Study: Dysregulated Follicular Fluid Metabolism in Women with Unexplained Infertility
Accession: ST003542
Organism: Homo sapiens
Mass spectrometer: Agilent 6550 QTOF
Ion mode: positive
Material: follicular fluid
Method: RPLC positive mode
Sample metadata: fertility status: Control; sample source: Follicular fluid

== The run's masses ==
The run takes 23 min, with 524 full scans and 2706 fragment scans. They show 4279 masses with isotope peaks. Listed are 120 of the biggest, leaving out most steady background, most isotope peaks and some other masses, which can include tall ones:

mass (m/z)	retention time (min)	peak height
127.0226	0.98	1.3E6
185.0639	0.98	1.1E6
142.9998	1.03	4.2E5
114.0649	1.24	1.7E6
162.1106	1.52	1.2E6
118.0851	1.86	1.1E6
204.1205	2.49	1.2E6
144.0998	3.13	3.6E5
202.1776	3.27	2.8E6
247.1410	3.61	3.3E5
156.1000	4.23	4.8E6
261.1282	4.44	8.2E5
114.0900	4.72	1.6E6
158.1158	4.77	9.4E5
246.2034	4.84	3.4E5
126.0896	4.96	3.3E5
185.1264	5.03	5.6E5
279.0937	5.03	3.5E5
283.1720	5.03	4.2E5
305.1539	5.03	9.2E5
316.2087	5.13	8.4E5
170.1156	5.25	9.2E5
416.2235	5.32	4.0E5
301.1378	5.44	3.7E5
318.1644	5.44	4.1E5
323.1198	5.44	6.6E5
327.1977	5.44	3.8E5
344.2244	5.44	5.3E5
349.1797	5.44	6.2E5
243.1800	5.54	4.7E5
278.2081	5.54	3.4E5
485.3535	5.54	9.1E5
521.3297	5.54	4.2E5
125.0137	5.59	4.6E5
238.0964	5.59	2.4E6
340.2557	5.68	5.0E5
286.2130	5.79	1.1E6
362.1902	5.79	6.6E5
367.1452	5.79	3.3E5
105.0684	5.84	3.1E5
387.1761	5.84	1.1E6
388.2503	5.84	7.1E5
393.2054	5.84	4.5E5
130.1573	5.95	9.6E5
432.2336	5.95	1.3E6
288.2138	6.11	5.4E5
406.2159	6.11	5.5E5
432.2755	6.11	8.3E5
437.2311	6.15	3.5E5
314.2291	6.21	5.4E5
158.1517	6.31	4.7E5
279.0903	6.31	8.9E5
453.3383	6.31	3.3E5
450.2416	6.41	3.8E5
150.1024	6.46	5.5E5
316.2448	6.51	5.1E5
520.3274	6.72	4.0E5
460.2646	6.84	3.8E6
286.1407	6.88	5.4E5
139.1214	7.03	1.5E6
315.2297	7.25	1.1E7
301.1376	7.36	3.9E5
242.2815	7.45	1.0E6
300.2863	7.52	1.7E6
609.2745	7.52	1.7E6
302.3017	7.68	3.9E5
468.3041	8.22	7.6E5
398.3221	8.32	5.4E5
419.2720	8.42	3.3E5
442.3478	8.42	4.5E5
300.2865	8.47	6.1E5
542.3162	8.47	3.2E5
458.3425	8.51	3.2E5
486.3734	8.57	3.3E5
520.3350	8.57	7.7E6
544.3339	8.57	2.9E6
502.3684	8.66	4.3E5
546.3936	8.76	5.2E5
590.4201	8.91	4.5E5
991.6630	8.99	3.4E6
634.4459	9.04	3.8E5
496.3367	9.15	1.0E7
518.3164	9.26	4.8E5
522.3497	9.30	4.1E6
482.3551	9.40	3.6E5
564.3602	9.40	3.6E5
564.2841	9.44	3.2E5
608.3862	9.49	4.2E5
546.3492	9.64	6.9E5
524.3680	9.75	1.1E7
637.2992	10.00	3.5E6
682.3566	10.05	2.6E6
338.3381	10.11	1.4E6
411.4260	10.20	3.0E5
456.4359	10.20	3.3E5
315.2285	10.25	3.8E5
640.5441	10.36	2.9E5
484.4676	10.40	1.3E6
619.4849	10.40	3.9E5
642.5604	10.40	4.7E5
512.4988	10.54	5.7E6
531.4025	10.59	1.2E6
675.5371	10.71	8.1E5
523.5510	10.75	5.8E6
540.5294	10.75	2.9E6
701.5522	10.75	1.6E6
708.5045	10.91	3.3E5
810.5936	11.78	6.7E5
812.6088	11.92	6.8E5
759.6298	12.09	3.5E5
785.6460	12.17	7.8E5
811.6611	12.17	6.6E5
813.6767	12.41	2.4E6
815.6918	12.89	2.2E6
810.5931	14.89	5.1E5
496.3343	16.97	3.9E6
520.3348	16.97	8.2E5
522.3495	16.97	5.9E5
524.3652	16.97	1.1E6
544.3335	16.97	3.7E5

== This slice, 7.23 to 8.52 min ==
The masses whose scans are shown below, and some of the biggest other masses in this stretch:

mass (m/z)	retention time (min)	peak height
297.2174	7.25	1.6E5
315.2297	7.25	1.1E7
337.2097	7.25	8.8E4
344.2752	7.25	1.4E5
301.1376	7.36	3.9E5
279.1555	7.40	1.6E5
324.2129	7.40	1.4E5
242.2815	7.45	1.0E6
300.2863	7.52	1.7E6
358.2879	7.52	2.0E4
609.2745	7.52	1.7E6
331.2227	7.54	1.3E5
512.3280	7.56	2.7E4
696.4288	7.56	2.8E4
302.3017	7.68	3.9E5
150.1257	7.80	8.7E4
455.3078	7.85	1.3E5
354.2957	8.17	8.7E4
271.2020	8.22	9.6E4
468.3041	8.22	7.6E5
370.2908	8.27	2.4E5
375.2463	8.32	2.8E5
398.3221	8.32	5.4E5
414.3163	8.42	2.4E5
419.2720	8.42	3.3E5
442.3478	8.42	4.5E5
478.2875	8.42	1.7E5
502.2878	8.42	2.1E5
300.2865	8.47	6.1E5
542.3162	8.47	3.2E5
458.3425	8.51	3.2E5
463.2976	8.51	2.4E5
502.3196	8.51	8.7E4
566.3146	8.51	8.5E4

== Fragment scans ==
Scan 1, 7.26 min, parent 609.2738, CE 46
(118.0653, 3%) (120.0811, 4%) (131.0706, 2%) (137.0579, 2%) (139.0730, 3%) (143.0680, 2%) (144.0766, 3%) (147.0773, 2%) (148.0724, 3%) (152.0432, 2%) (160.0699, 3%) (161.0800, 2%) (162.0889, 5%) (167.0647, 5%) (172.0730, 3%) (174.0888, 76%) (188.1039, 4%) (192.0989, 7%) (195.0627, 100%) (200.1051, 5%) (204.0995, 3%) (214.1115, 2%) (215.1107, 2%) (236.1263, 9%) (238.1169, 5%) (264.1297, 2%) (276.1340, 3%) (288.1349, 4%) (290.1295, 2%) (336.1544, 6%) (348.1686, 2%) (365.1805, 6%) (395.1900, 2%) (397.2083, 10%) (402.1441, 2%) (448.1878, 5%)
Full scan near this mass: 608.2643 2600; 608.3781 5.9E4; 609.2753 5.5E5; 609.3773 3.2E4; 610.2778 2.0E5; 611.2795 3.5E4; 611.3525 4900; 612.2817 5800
Reserpine, COC(=O)C1C2CC3c4[nH]c5cc(OC)ccc5c4CCN3CC2CC(OC(=O)c2cc(OC)c(OC)c(OC)c2)C1OC or a close isomer (C33H40N2O9, [M+H]+). Confidence 0.98. Likely class: Corynanthean-type alkaloids.
Chance of each structure for C33H40N2O9 [M+H]+:
  0.45 Reserpine, COC(=O)C1C2CC3c4[nH]c5cc(OC)ccc5c4CCN3CC2CC(OC(=O)c2cc(OC)c(OC)c(OC)c2)C1OC
  0.09 Methoserpidine, COC(=O)C1C2CC3c4[nH]c5ccc(OC)cc5c4CCN3CC2CC(OC(=O)c2cc(OC)c(OC)c(OC)c2)C1OC
  0.46 other
Assigned peaks:
  m/z 167.0647 C4H11N2O5+
  m/z 195.0627 C10H11O4+
  m/z 200.1051 C13H14NO+
  m/z 236.1263 C13H18NO3+
  m/z 397.2083 C23H29N2O4+
  m/z 448.1878 C30H26NO3+

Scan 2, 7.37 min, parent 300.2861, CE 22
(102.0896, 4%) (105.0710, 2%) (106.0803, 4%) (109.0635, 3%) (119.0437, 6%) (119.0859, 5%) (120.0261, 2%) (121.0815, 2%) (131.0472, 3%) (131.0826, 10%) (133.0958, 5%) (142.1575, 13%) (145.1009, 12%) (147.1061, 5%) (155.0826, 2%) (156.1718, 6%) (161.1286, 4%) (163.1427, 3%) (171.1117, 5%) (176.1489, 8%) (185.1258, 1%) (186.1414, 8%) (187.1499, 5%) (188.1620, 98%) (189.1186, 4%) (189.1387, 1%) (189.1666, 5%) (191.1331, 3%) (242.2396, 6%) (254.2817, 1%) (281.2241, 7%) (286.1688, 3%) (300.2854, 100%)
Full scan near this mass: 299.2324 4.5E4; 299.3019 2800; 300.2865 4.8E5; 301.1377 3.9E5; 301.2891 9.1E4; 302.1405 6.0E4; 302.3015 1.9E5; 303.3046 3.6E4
Formula candidates: C18H38NO2+ 0.31.

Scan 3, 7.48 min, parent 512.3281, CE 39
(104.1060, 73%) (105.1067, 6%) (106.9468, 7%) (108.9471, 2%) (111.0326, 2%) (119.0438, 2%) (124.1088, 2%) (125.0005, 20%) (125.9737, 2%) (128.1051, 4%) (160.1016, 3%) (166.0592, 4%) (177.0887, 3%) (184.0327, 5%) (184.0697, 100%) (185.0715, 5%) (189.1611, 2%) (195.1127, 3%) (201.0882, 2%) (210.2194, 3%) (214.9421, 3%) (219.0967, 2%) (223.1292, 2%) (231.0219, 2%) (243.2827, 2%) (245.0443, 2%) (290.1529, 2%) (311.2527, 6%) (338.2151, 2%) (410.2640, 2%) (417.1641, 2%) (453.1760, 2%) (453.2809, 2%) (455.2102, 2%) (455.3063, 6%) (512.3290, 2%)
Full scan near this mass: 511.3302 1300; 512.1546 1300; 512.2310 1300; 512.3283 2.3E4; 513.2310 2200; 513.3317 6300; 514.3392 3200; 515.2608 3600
Tentative composition C24H51NO8P+. A better scan would help confirm this.

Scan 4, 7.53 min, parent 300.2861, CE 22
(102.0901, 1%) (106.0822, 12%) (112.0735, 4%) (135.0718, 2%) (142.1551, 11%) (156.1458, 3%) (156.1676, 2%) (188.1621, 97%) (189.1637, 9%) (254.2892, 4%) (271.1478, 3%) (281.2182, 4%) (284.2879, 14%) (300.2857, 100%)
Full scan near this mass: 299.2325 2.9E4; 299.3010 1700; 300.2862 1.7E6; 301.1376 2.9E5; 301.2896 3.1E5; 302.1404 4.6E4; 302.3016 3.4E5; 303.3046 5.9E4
Formula candidates: C18H38NO2+ 0.21.

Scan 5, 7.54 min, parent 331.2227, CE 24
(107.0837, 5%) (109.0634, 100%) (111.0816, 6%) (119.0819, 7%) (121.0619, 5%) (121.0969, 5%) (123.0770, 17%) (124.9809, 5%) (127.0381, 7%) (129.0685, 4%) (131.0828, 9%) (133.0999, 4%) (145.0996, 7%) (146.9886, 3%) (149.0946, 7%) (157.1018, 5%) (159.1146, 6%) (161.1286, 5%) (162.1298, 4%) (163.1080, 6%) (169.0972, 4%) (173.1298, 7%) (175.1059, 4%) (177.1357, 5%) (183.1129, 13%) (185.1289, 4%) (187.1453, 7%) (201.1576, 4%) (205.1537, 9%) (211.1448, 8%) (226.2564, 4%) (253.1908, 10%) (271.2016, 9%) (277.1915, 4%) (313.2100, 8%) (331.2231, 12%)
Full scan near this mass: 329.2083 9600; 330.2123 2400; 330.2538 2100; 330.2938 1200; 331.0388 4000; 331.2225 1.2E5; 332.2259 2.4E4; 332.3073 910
[M+H]+ of C21H30O3; probably hydroxyprogesterone, CC(=O)C1(O)CCC2C3CCC4=CC(=O)CCC4(C)C3CCC21C or a near isomer. A better scan would help confirm this. Confidence 0.76.
Chance of each structure for C21H30O3 [M+H]+:
  0.41 hydroxyprogesterone, CC(=O)C1(O)CCC2C3CCC4=CC(=O)CCC4(C)C3CCC21C
  0.11 21-hydroxyprogesterone64-85-7, CC12CCC(=O)C=C1CCC1C2CCC2(C)C(C(=O)CO)CCC12
  0.09 16alpha-hydroxyprogesterone, CC(=O)C1C(O)CC2C3CCC4=CC(=O)CCC4(C)C3CCC21C
  0.06 CCC12CCC3C4CCC(=O)C=C4CCC3C1CCC2C(=O)CO
  0.04 CC(=O)C1(O)CC(C)C2C3CCC4=CC(=O)CCC4C3CCC21C
  0.29 other
Assigned peaks:
  m/z 107.0837 C8H11+
  m/z 109.0634 C7H9O+
  m/z 127.0381 C6H7O3+
  m/z 145.0996 C11H13+
  m/z 149.0946 C10H13O+
  m/z 159.1146 C12H15+
  m/z 277.1915 C21H25+
  m/z 331.2231 precursor

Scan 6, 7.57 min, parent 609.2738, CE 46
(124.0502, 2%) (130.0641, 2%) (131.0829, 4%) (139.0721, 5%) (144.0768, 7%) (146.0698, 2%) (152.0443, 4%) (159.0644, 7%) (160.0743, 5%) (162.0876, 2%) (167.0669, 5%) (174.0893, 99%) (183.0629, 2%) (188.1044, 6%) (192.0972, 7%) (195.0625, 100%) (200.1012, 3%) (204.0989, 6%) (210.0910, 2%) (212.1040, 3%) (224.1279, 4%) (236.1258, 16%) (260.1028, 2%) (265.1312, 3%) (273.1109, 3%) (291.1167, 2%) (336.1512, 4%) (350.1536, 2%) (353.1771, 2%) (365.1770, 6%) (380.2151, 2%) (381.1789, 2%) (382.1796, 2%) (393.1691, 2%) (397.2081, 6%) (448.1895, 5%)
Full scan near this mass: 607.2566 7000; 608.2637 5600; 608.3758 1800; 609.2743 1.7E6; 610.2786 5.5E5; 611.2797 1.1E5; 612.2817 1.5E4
Reserpine, COC(=O)C1C2CC3c4[nH]c5cc(OC)ccc5c4CCN3CC2CC(OC(=O)c2cc(OC)c(OC)c(OC)c2)C1OC or a close isomer (C33H40N2O9, [M+H]+). Confidence 0.98.
Chance of each structure for C33H40N2O9 [M+H]+:
  0.46 Reserpine, COC(=O)C1C2CC3c4[nH]c5cc(OC)ccc5c4CCN3CC2CC(OC(=O)c2cc(OC)c(OC)c(OC)c2)C1OC
  0.09 Methoserpidine, COC(=O)C1C2CC3c4[nH]c5ccc(OC)cc5c4CCN3CC2CC(OC(=O)c2cc(OC)c(OC)c(OC)c2)C1OC
  0.45 other
Assigned peaks:
  m/z 159.0644 C7H11O4+
  m/z 160.0743 C10H10NO+
  m/z 174.0893 C11H12NO+
  m/z 188.1044 C12H14NO+
  m/z 195.0625 C10H11O4+
  m/z 236.1258 C13H18NO3+
  m/z 365.1770 C16H29O9+
  m/z 397.2081 C23H29N2O4+
  m/z 448.1895 C30H26NO3+

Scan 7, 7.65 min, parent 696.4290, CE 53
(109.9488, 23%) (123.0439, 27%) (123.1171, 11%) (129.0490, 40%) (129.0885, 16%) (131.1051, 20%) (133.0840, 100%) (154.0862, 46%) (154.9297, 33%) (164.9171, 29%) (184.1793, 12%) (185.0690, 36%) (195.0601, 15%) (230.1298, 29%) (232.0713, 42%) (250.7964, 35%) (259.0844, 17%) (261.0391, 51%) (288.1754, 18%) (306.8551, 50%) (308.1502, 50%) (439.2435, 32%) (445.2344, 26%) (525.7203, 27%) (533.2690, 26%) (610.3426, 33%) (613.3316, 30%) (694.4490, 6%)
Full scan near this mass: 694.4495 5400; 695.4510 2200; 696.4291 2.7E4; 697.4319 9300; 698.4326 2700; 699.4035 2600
Tentative composition C30H66NO16+. A better scan would help confirm this.

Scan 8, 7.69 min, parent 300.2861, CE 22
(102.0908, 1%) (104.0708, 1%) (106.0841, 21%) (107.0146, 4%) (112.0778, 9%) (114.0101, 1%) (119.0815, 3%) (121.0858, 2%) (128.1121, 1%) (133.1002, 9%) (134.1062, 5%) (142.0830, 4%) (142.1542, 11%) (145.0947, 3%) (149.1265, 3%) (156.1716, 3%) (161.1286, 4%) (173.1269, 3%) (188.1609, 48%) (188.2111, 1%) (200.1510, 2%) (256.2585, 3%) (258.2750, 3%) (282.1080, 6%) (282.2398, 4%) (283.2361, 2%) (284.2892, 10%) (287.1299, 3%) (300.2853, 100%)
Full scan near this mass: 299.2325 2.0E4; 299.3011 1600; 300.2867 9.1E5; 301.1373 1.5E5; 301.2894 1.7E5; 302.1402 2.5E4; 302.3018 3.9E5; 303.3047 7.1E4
No annotation.

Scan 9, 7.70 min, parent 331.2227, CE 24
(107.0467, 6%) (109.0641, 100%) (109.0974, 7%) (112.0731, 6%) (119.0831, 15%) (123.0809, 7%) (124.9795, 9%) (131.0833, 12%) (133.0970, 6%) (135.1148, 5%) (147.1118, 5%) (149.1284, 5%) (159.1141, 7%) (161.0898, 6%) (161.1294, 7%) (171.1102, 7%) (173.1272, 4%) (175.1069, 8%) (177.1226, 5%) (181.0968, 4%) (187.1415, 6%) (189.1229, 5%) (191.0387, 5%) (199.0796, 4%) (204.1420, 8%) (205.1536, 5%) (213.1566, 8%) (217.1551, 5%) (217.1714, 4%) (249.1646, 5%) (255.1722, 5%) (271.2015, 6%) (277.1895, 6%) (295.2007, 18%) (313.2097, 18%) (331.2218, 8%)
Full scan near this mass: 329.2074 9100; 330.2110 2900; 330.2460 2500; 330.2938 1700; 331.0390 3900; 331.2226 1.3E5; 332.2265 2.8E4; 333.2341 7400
[M+H]+ of C21H30O3; probably hydroxyprogesterone, CC(=O)C1(O)CCC2C3CCC4=CC(=O)CCC4(C)C3CCC21C or a near isomer. A better scan would help confirm this. Confidence 0.72.
Chance of each structure for C21H30O3 [M+H]+:
  0.36 hydroxyprogesterone, CC(=O)C1(O)CCC2C3CCC4=CC(=O)CCC4(C)C3CCC21C
  0.14 16alpha-hydroxyprogesterone, CC(=O)C1C(O)CC2C3CCC4=CC(=O)CCC4(C)C3CCC21C
  0.11 21-hydroxyprogesterone64-85-7, CC12CCC(=O)C=C1CCC1C2CCC2(C)C(C(=O)CO)CCC12
  0.05 CC(=O)C1(O)CCC2C3CCC4=CC(=O)CC(C)C4C3CCC21C
  0.03 CC12CCC(=O)C=C1CCC1C2CCC2(C)C1CCC21OC1(C)O
  0.31 other
Assigned peaks:
  m/z 109.0641 C7H9O+
  m/z 135.1148 C10H15+
  m/z 255.1722 C18H23O+
  m/z 331.2218 precursor

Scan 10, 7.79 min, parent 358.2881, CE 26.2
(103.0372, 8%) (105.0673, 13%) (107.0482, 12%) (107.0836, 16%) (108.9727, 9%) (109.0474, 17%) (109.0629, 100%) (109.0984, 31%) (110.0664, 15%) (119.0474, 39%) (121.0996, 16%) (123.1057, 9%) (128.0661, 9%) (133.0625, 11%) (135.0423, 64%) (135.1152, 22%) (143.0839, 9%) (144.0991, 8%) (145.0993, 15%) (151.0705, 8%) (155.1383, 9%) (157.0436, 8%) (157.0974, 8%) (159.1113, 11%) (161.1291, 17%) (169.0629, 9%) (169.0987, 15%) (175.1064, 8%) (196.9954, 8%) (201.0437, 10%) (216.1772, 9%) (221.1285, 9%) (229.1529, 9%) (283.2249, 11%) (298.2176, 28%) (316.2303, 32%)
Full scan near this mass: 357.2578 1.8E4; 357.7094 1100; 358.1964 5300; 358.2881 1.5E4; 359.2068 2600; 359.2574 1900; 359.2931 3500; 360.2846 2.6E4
Fragments with one fitting formula: 145.0993 C11H13+, 143.0839 C11H11+, 135.1152 C10H15+, 121.0996 C9H13+, 103.0372 C4H7O3+.

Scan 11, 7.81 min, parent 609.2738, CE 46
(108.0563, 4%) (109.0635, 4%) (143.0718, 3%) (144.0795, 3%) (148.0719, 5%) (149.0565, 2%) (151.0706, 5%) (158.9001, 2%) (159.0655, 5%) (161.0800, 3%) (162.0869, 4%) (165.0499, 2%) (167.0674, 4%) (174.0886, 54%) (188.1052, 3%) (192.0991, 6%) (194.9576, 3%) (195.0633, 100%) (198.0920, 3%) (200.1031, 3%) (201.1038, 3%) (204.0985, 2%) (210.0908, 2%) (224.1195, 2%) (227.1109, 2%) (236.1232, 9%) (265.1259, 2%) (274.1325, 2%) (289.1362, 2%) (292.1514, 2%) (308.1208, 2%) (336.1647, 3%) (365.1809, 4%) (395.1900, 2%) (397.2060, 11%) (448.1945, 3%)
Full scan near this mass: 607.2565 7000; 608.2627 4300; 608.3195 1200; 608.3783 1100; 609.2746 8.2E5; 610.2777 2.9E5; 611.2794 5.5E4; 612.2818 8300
Reserpine, COC(=O)C1C2CC3c4[nH]c5cc(OC)ccc5c4CCN3CC2CC(OC(=O)c2cc(OC)c(OC)c(OC)c2)C1OC or a close isomer (C33H40N2O9, [M+H]+). Confidence 0.96.
Chance of each structure for C33H40N2O9 [M+H]+:
  0.45 Reserpine, COC(=O)C1C2CC3c4[nH]c5cc(OC)ccc5c4CCN3CC2CC(OC(=O)c2cc(OC)c(OC)c(OC)c2)C1OC
  0.09 Methoserpidine, COC(=O)C1C2CC3c4[nH]c5ccc(OC)cc5c4CCN3CC2CC(OC(=O)c2cc(OC)c(OC)c(OC)c2)C1OC
  0.46 other
Assigned peaks:
  m/z 151.0706 C4H11N2O4+
  m/z 195.0633 C10H11O4+
  m/z 397.2060 C20H31NO7+•

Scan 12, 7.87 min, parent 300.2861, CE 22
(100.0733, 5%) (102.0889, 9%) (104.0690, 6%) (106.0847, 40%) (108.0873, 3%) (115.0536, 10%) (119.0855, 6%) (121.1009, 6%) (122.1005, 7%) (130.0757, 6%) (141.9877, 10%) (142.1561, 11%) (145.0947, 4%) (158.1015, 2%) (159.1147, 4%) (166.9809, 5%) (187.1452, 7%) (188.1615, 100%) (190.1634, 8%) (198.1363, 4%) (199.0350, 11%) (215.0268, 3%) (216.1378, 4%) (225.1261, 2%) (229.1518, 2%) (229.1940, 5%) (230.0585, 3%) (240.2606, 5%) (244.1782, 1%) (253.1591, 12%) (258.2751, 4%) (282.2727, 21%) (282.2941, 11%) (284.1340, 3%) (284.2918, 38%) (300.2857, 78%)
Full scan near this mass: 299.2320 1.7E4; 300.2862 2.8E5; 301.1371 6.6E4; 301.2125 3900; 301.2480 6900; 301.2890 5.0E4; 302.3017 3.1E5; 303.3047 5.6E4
Tentative composition C18H38NO2+. Some main peaks are unassigned, so the spectrum may be mixed.

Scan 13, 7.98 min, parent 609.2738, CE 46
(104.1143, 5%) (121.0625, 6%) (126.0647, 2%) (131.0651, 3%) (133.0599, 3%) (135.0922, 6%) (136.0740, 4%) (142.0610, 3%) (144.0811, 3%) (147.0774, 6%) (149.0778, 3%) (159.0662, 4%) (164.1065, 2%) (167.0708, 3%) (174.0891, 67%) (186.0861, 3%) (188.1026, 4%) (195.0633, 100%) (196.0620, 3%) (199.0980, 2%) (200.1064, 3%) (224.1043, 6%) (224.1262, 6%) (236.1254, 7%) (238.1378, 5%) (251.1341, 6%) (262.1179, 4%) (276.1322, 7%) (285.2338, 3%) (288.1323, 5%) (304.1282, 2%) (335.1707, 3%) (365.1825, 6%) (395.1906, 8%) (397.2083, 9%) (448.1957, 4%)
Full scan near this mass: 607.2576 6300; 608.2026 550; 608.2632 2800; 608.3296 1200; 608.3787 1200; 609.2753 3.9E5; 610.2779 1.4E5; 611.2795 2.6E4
Reserpine, COC(=O)C1C2CC3c4[nH]c5cc(OC)ccc5c4CCN3CC2CC(OC(=O)c2cc(OC)c(OC)c(OC)c2)C1OC or a close isomer (C33H40N2O9, [M+H]+). Confidence 0.95.
Chance of each structure for C33H40N2O9 [M+H]+:
  0.44 Reserpine, COC(=O)C1C2CC3c4[nH]c5cc(OC)ccc5c4CCN3CC2CC(OC(=O)c2cc(OC)c(OC)c(OC)c2)C1OC
  0.09 Methoserpidine, COC(=O)C1C2CC3c4[nH]c5ccc(OC)cc5c4CCN3CC2CC(OC(=O)c2cc(OC)c(OC)c(OC)c2)C1OC
  0.47 other
Assigned peaks:
  m/z 136.0740 C8H10NO+
  m/z 174.0891 C11H12NO+
  m/z 195.0633 C10H11O4+
  m/z 224.1043 C15H14NO+
  m/z 224.1262 C12H18NO3+
  m/z 236.1254 C13H18NO3+
  m/z 365.1825 C22H25N2O3+
  m/z 397.2083 C23H29N2O4+

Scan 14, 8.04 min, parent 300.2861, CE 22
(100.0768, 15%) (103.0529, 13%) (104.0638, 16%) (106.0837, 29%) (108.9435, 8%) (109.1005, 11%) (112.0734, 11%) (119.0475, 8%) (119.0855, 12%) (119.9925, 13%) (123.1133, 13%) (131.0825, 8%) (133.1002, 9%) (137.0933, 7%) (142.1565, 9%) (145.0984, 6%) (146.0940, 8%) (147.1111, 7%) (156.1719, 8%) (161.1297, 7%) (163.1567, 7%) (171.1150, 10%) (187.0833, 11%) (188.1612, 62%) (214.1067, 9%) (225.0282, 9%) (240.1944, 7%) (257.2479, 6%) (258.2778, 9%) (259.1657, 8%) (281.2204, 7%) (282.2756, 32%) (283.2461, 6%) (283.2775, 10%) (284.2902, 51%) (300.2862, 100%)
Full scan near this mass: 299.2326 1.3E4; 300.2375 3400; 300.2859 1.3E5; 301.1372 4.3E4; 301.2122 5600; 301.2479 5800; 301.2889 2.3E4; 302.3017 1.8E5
Losses from the precursor: H2O to 282.2756.

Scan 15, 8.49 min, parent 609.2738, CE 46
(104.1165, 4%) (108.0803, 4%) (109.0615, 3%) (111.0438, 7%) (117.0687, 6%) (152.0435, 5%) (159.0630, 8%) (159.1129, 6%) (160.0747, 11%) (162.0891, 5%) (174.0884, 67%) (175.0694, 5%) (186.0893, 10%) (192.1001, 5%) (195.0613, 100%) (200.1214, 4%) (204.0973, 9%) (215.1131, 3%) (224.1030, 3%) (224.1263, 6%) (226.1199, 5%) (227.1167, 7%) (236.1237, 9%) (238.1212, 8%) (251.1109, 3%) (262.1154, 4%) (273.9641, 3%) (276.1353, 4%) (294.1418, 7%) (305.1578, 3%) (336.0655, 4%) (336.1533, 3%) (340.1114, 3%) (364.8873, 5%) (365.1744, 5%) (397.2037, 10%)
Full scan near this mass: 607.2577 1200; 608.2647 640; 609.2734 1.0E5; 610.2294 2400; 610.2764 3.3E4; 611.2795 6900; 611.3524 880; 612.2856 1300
Ion formula C33H41N2O9+; adduct and structure open.

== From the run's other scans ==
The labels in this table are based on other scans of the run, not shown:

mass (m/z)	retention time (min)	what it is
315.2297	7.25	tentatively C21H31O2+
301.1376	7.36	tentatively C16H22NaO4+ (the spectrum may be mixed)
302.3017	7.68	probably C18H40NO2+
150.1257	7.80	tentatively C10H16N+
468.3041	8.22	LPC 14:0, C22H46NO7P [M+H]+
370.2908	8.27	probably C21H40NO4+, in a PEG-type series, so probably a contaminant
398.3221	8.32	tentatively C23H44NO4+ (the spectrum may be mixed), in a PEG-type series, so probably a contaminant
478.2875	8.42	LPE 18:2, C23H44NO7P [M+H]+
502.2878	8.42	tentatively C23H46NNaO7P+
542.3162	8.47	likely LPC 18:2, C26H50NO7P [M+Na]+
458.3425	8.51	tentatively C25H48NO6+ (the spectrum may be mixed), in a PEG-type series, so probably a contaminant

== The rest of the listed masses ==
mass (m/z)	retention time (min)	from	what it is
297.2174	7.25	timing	probably [M+H-H2O]+ of the molecule that gives 315.2297 (tentatively C21H30O2)
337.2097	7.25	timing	probably [M+Na]+ of the molecule that gives 315.2297 (tentatively C21H30O2)
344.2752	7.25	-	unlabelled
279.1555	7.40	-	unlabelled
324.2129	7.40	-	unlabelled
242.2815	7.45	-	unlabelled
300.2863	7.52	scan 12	tentatively C18H38NO2+ (the spectrum may be mixed)
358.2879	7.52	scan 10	unlabelled
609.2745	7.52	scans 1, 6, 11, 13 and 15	Reserpine or an isomer, C33H40N2O9 [M+H]+, often an added standard
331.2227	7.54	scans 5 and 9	likely hydroxyprogesterone or an isomer, C21H30O3 [M+H]+
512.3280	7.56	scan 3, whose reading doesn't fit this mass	unlabelled
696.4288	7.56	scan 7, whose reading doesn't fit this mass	likely a PEG-type polymer or detergent, one of a series with steps of C2H4O
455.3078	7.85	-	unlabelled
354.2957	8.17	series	likely a PEG-type polymer or detergent, one of a series with steps of C2H4O
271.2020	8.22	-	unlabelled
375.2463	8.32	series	likely a PEG-type polymer or detergent, one of a series with steps of C2H4O
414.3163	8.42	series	likely a PEG-type polymer or detergent, one of a series with steps of C2H4O
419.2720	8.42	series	likely a PEG-type polymer or detergent, one of a series with steps of C2H4O
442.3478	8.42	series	likely a PEG-type polymer or detergent, one of a series with steps of C2H4O
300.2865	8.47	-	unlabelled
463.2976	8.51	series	likely a PEG-type polymer or detergent, one of a series with steps of C2H4O
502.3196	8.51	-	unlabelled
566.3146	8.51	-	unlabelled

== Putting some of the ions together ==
- At 7.25 min, 3 masses probably come from one molecule, C21H30O2: 315.2297 [M+H]+, 337.2097 [M+Na]+ and 297.2174 [M+H-H2O]+.